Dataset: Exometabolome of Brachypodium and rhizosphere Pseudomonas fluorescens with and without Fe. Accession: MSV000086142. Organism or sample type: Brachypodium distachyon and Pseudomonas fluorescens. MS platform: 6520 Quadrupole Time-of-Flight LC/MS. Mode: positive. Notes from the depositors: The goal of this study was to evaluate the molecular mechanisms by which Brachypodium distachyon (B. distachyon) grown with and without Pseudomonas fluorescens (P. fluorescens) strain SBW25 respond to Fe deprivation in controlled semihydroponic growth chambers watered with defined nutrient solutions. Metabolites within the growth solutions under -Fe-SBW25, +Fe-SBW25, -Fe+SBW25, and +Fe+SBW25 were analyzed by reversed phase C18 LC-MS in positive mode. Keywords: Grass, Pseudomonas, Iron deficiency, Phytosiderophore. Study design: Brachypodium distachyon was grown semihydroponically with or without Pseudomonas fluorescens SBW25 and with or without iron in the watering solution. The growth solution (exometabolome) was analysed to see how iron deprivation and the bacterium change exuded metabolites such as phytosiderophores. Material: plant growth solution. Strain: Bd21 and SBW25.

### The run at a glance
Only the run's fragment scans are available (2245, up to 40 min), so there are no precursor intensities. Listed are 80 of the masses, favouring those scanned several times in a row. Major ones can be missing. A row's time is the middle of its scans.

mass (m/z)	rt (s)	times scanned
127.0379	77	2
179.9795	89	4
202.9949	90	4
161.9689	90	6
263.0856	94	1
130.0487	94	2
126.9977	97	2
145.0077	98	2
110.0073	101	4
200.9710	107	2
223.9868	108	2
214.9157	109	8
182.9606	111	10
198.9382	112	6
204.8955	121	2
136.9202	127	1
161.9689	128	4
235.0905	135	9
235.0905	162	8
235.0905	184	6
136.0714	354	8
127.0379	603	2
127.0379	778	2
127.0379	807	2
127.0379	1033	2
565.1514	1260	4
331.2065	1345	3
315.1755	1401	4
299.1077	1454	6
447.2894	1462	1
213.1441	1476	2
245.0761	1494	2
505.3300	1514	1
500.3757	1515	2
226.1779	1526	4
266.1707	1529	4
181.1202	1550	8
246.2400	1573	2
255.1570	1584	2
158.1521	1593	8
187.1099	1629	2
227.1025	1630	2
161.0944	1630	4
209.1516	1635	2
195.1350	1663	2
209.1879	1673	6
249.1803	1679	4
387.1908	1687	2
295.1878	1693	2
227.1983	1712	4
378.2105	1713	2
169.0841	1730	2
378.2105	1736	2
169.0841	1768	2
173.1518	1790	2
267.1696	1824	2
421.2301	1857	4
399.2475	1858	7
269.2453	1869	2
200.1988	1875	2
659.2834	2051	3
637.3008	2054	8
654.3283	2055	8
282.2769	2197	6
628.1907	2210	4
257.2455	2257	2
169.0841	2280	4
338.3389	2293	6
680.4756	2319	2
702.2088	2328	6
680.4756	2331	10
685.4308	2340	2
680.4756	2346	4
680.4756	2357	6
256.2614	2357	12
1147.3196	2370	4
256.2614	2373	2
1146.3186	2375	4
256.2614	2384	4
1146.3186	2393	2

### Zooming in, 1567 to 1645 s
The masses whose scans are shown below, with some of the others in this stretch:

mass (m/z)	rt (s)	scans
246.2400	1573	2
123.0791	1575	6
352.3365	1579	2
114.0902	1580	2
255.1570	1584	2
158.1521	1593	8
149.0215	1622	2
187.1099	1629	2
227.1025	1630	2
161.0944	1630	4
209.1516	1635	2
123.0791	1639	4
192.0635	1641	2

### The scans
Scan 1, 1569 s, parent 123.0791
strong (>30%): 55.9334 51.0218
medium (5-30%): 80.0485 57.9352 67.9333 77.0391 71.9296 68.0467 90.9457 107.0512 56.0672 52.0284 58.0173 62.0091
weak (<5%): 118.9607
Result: Ion formula probably C8H11O+. This scan alone may not settle the call. Some main peaks are unassigned, so the spectrum may be mixed.

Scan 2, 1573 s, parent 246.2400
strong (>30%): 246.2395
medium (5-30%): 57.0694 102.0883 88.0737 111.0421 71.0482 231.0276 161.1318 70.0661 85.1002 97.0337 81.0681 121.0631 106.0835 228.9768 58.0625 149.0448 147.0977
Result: Ion formula probably C14H32NO2+.

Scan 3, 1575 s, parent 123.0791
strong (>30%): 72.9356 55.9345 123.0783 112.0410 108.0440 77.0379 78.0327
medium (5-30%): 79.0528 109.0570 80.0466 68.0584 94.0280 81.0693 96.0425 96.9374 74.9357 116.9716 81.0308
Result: Ion formula probably C8H11O+. Some main peaks are unassigned, so the spectrum may be mixed.

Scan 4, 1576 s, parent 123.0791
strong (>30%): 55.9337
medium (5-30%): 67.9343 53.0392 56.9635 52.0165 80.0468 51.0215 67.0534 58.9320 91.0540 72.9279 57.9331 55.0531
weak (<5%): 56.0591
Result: Likely formula C8H10O ([M+H]+, ion C8H11O+). Some main peaks are unassigned, so the spectrum may be mixed.

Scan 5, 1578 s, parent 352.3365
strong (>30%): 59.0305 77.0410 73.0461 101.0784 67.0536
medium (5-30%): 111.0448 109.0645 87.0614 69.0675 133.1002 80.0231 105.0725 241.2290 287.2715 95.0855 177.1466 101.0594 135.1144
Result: Fragments with one fitting formula: 133.1002 C10H13+, 109.0645 C7H9O+, 101.0594 C5H9O2+, 95.0855 C7H11+, 80.0231 C3H2N3+, 67.0536 C5H7+. No confident formula. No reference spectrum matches.

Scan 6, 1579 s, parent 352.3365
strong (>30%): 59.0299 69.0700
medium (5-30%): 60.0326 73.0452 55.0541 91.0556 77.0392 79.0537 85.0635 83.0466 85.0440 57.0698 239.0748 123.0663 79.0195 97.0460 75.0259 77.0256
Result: Fragments with one fitting formula: 79.0537 C6H7+, 69.0700 C5H9+, 57.0698 C4H9+, 55.0541 C4H7+. No confident formula. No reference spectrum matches.

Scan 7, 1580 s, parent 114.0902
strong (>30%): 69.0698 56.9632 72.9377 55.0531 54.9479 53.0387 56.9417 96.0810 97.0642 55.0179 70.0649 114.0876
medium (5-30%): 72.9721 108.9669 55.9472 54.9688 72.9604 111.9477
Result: Likely formula C6H11NO ([M+H]+, ion C6H12NO+). Confidence 0.83.
Candidates for C6H11NO [M+H]+, with the chance of each:
- Caprolactam, OC1=NCCCCC1 0.17
- 3-amino-4-methylpent-4-enal, C=C(C)C(N)CC=O 0.03
- something else 0.80
Fragment ions:
- m/z 97.0642 C6H9O+ (NH3 lost)
- m/z 96.0810 C6H10N+ (H2O lost)
- m/z 70.0649 C4H8N+ (C2H4O lost)
- m/z 69.0698 C5H9+ (CH3NO lost)
- m/z 55.0531 C4H7+ (C2H5NO lost)
- m/z 55.0179 C3H3O+ (C3H9N lost)
- m/z 53.0387 C4H5+ (C2H7NO lost)

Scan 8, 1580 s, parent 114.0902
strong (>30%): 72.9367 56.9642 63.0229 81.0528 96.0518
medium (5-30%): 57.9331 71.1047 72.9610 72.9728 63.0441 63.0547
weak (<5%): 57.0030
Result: Ion formula probably C6H12NO+. Some main peaks are unassigned, so the spectrum may be mixed.

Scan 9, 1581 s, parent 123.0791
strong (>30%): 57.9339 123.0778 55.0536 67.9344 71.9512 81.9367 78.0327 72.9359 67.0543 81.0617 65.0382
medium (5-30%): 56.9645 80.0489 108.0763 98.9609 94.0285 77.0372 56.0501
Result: Mass differences fit C2H6O to 77.0372. Fragments with one fitting formula: 80.0489 C5H6N+, 78.0327 C5H4N+, 77.0372 C6H5+, 67.0543 C5H7+, 65.0382 C5H5+, 56.0501 C3H6N+, 55.0536 C4H7+. No confident formula. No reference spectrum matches.

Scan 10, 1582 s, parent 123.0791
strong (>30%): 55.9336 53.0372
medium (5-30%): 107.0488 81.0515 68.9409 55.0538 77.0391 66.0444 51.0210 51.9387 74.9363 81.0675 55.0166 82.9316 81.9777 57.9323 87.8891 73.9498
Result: Likely formula C8H10O ([M+H]+, ion C8H11O+). Some main peaks are unassigned, so the spectrum may be mixed.

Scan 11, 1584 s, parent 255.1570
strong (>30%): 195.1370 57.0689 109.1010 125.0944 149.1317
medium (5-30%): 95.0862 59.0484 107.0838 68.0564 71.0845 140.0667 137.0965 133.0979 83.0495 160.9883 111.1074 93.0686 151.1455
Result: Likely formula C14H22O4 ([M+H]+, ion C14H23O4+). Confidence 0.77.
Fragment ions:
- m/z 195.1370 C12H19O2+ (C2H4O2 lost)
- m/z 149.1317 C11H17+
- m/z 125.0944 C8H13O+
- m/z 109.1010 C8H13+
- m/z 107.0838 C8H11+
- m/z 93.0686 C7H9+
- m/z 83.0495 C5H7O+
- m/z 71.0845 C5H11+
- m/z 59.0484 C3H7O+
- m/z 57.0689 C4H9+

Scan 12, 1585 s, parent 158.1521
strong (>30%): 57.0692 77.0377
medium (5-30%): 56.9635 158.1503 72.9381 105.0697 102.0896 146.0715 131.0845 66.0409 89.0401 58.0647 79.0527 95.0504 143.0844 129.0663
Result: Ion formula C9H20NO+; adduct and structure open. This scan alone may not settle the call.

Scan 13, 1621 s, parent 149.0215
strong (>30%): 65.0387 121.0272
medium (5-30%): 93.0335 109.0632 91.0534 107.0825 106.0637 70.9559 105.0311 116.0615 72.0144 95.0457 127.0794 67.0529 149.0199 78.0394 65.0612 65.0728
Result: Ion formula C8H5O3+; adduct and structure open. Confidence 0.96.
Fragment ions:
- m/z 121.0272 C7H5O2+ (CO lost)
- m/z 93.0335 C6H5O+ (C2O2 lost)
- m/z 65.0387 C5H5+ (C3O3 lost)

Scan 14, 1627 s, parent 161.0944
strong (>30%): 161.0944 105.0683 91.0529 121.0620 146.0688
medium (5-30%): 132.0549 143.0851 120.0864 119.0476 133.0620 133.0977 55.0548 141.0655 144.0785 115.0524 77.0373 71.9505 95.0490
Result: Ion formula C11H13O+; adduct and structure open. Confidence 0.99.
Fragment ions:
- m/z 161.0944 C11H13O+ precursor
- m/z 143.0851 C11H11+ (H2O lost)
- m/z 132.0549 C9H8O+•
- m/z 119.0476 C8H7O+ (C3H6 lost)
- m/z 115.0524 C9H7+ (C2H6O lost)
- m/z 105.0683 C8H9+ (C3H4O lost)
- m/z 95.0490 C6H7O+ (C5H6 lost)
- m/z 91.0529 C7H7+ (C4H6O lost)
- m/z 77.0373 C6H5+ (C5H8O lost)
- m/z 55.0548 C4H7+

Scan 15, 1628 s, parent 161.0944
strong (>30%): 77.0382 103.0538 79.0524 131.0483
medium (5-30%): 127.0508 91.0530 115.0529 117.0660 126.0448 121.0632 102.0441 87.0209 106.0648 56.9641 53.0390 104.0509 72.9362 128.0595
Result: Ion formula C11H13O+; adduct and structure open. Confidence 0.95.
Fragment ions:
- m/z 131.0483 C9H7O+ (C2H6 lost)
- m/z 121.0632 C8H9O+ (C3H4 lost)
- m/z 115.0529 C9H7+ (C2H6O lost)
- m/z 103.0538 C8H7+ (C3H6O lost)
- m/z 91.0530 C7H7+ (C4H6O lost)
- m/z 77.0382 C6H5+ (C5H8O lost)
- m/z 53.0390 C4H5+

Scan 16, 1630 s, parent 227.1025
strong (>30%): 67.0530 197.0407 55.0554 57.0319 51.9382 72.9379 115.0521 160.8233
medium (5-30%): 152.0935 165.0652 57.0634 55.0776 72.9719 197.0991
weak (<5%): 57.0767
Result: Ion formula probably C13H16NaO2+. This scan alone may not settle the call.

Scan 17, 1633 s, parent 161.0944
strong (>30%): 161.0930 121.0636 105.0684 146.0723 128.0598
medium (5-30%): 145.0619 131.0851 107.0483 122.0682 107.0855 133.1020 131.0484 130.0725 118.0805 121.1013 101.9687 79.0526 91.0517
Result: Mass differences fit CH2O to 131.0851. Candidate ion formulas, none certain: C11H13O+ 0.87. Assuming C11H13O+: peaks explained: 131.0851 C10H11+, 131.0484 C9H7O+, 121.0636 C8H9O+, 107.0855 C8H11+, 107.0483 C7H7O+, 105.0684 C8H9+, 79.0526 C6H7+. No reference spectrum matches.

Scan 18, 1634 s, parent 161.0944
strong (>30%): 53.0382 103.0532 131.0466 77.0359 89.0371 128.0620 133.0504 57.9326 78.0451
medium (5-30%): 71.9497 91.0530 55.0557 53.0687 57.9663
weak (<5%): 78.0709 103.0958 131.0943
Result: Ion formula probably C11H13O+. Confidence 0.86.
Candidates for C11H12O [M+H]+, with the chance of each:
- 3,7-dimethyl-4H-chromene, CC1=COc2cc(C)ccc2C1 0.09
- 1-buta-1,2-dienyl-4-methoxybenzene, CC=C=Cc1ccc(OC)cc1 0.05
- 1-buta-1,2-dienyl-2-methoxybenzene, CC=C=Cc1ccccc1OC 0.03
- something else 0.83
Fragment ions:
- m/z 128.0620 C10H8+•
- m/z 103.0532 C8H7+ (C3H6O lost)
- m/z 91.0530 C7H7+ (C4H6O lost)
- m/z 89.0371 C7H5+ (C4H8O lost)
- m/z 78.0451 C6H6+•
- m/z 53.0382 C4H5+

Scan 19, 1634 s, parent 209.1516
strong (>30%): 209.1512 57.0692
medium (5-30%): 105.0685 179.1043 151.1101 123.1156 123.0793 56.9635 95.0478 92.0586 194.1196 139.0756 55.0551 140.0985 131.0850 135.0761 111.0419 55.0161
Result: Likely formula C13H20O2 ([M+H]+, ion C13H21O2+).

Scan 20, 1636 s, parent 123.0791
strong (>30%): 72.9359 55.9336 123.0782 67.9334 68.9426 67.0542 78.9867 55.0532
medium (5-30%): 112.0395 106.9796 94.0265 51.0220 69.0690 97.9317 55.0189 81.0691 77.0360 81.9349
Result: Ion formula probably C8H11O+. Some main peaks are unassigned, so the spectrum may be mixed.

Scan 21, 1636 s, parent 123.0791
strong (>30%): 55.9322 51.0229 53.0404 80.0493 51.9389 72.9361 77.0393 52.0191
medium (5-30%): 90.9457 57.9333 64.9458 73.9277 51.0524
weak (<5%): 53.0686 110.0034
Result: Ion formula probably C8H11O+. This scan alone may not settle the call. Some main peaks are unassigned, so the spectrum may be mixed.

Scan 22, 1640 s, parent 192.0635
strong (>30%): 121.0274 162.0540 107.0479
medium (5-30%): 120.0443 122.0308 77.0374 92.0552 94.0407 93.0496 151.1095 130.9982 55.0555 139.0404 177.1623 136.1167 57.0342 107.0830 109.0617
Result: Likely formula C10H9NO3 ([M+H]+, ion C10H10NO3+). This scan alone may not settle the call. Confidence 0.76.
Fragment ions:
- m/z 162.0540 C9H8NO2+ (CH2O lost)
- m/z 121.0274 C7H5O2+ (C3H5NO lost)
- m/z 120.0443 C7H6NO+ (C3H4O2 lost)
- m/z 107.0479 C7H7O+ (C3H3NO2 lost)
- m/z 77.0374 C6H5+

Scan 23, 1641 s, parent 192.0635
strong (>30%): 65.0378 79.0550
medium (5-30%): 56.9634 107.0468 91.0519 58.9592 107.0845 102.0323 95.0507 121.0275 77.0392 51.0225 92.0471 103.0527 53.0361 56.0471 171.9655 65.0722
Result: Likely formula C10H9NO3 ([M+H]+, ion C10H10NO3+).

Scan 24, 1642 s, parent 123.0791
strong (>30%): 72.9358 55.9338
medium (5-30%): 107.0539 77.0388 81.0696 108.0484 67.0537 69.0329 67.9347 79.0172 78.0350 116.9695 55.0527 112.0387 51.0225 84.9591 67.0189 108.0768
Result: Ion formula probably C8H11O+. Some main peaks are unassigned, so the spectrum may be mixed.

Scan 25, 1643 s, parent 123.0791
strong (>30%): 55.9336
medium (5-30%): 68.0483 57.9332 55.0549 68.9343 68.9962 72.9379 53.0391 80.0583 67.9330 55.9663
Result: Ion formula probably C8H11O+. This scan alone may not settle the call. Some main peaks are unassigned, so the spectrum may be mixed.

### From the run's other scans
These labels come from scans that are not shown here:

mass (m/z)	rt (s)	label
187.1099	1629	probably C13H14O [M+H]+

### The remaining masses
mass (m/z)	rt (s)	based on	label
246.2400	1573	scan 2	tentatively C14H32NO2+
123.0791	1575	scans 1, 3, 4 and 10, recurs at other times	probably C8H10O [M+H]+ (the spectrum may be mixed) (perhaps background, or a peak's tail)
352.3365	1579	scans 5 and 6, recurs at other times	no label (perhaps background, or a peak's tail)
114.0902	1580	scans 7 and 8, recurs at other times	probably C6H11NO [M+H]+ (perhaps background, or a peak's tail)
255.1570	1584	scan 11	probably C14H22O4 [M+H]+
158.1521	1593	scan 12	probably C9H20NO+
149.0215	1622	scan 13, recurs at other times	C8H5O3+ (perhaps background, or a peak's tail)
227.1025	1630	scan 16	tentatively C13H16NaO2+
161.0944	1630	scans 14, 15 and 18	C11H13O+
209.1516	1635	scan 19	probably C13H20O2 [M+H]+
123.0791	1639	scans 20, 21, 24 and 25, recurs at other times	tentatively C8H11O+ (the spectrum may be mixed) (perhaps background, or a peak's tail)
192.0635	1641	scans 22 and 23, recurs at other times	probably C10H9NO3 [M+H]+ (perhaps background, or a peak's tail)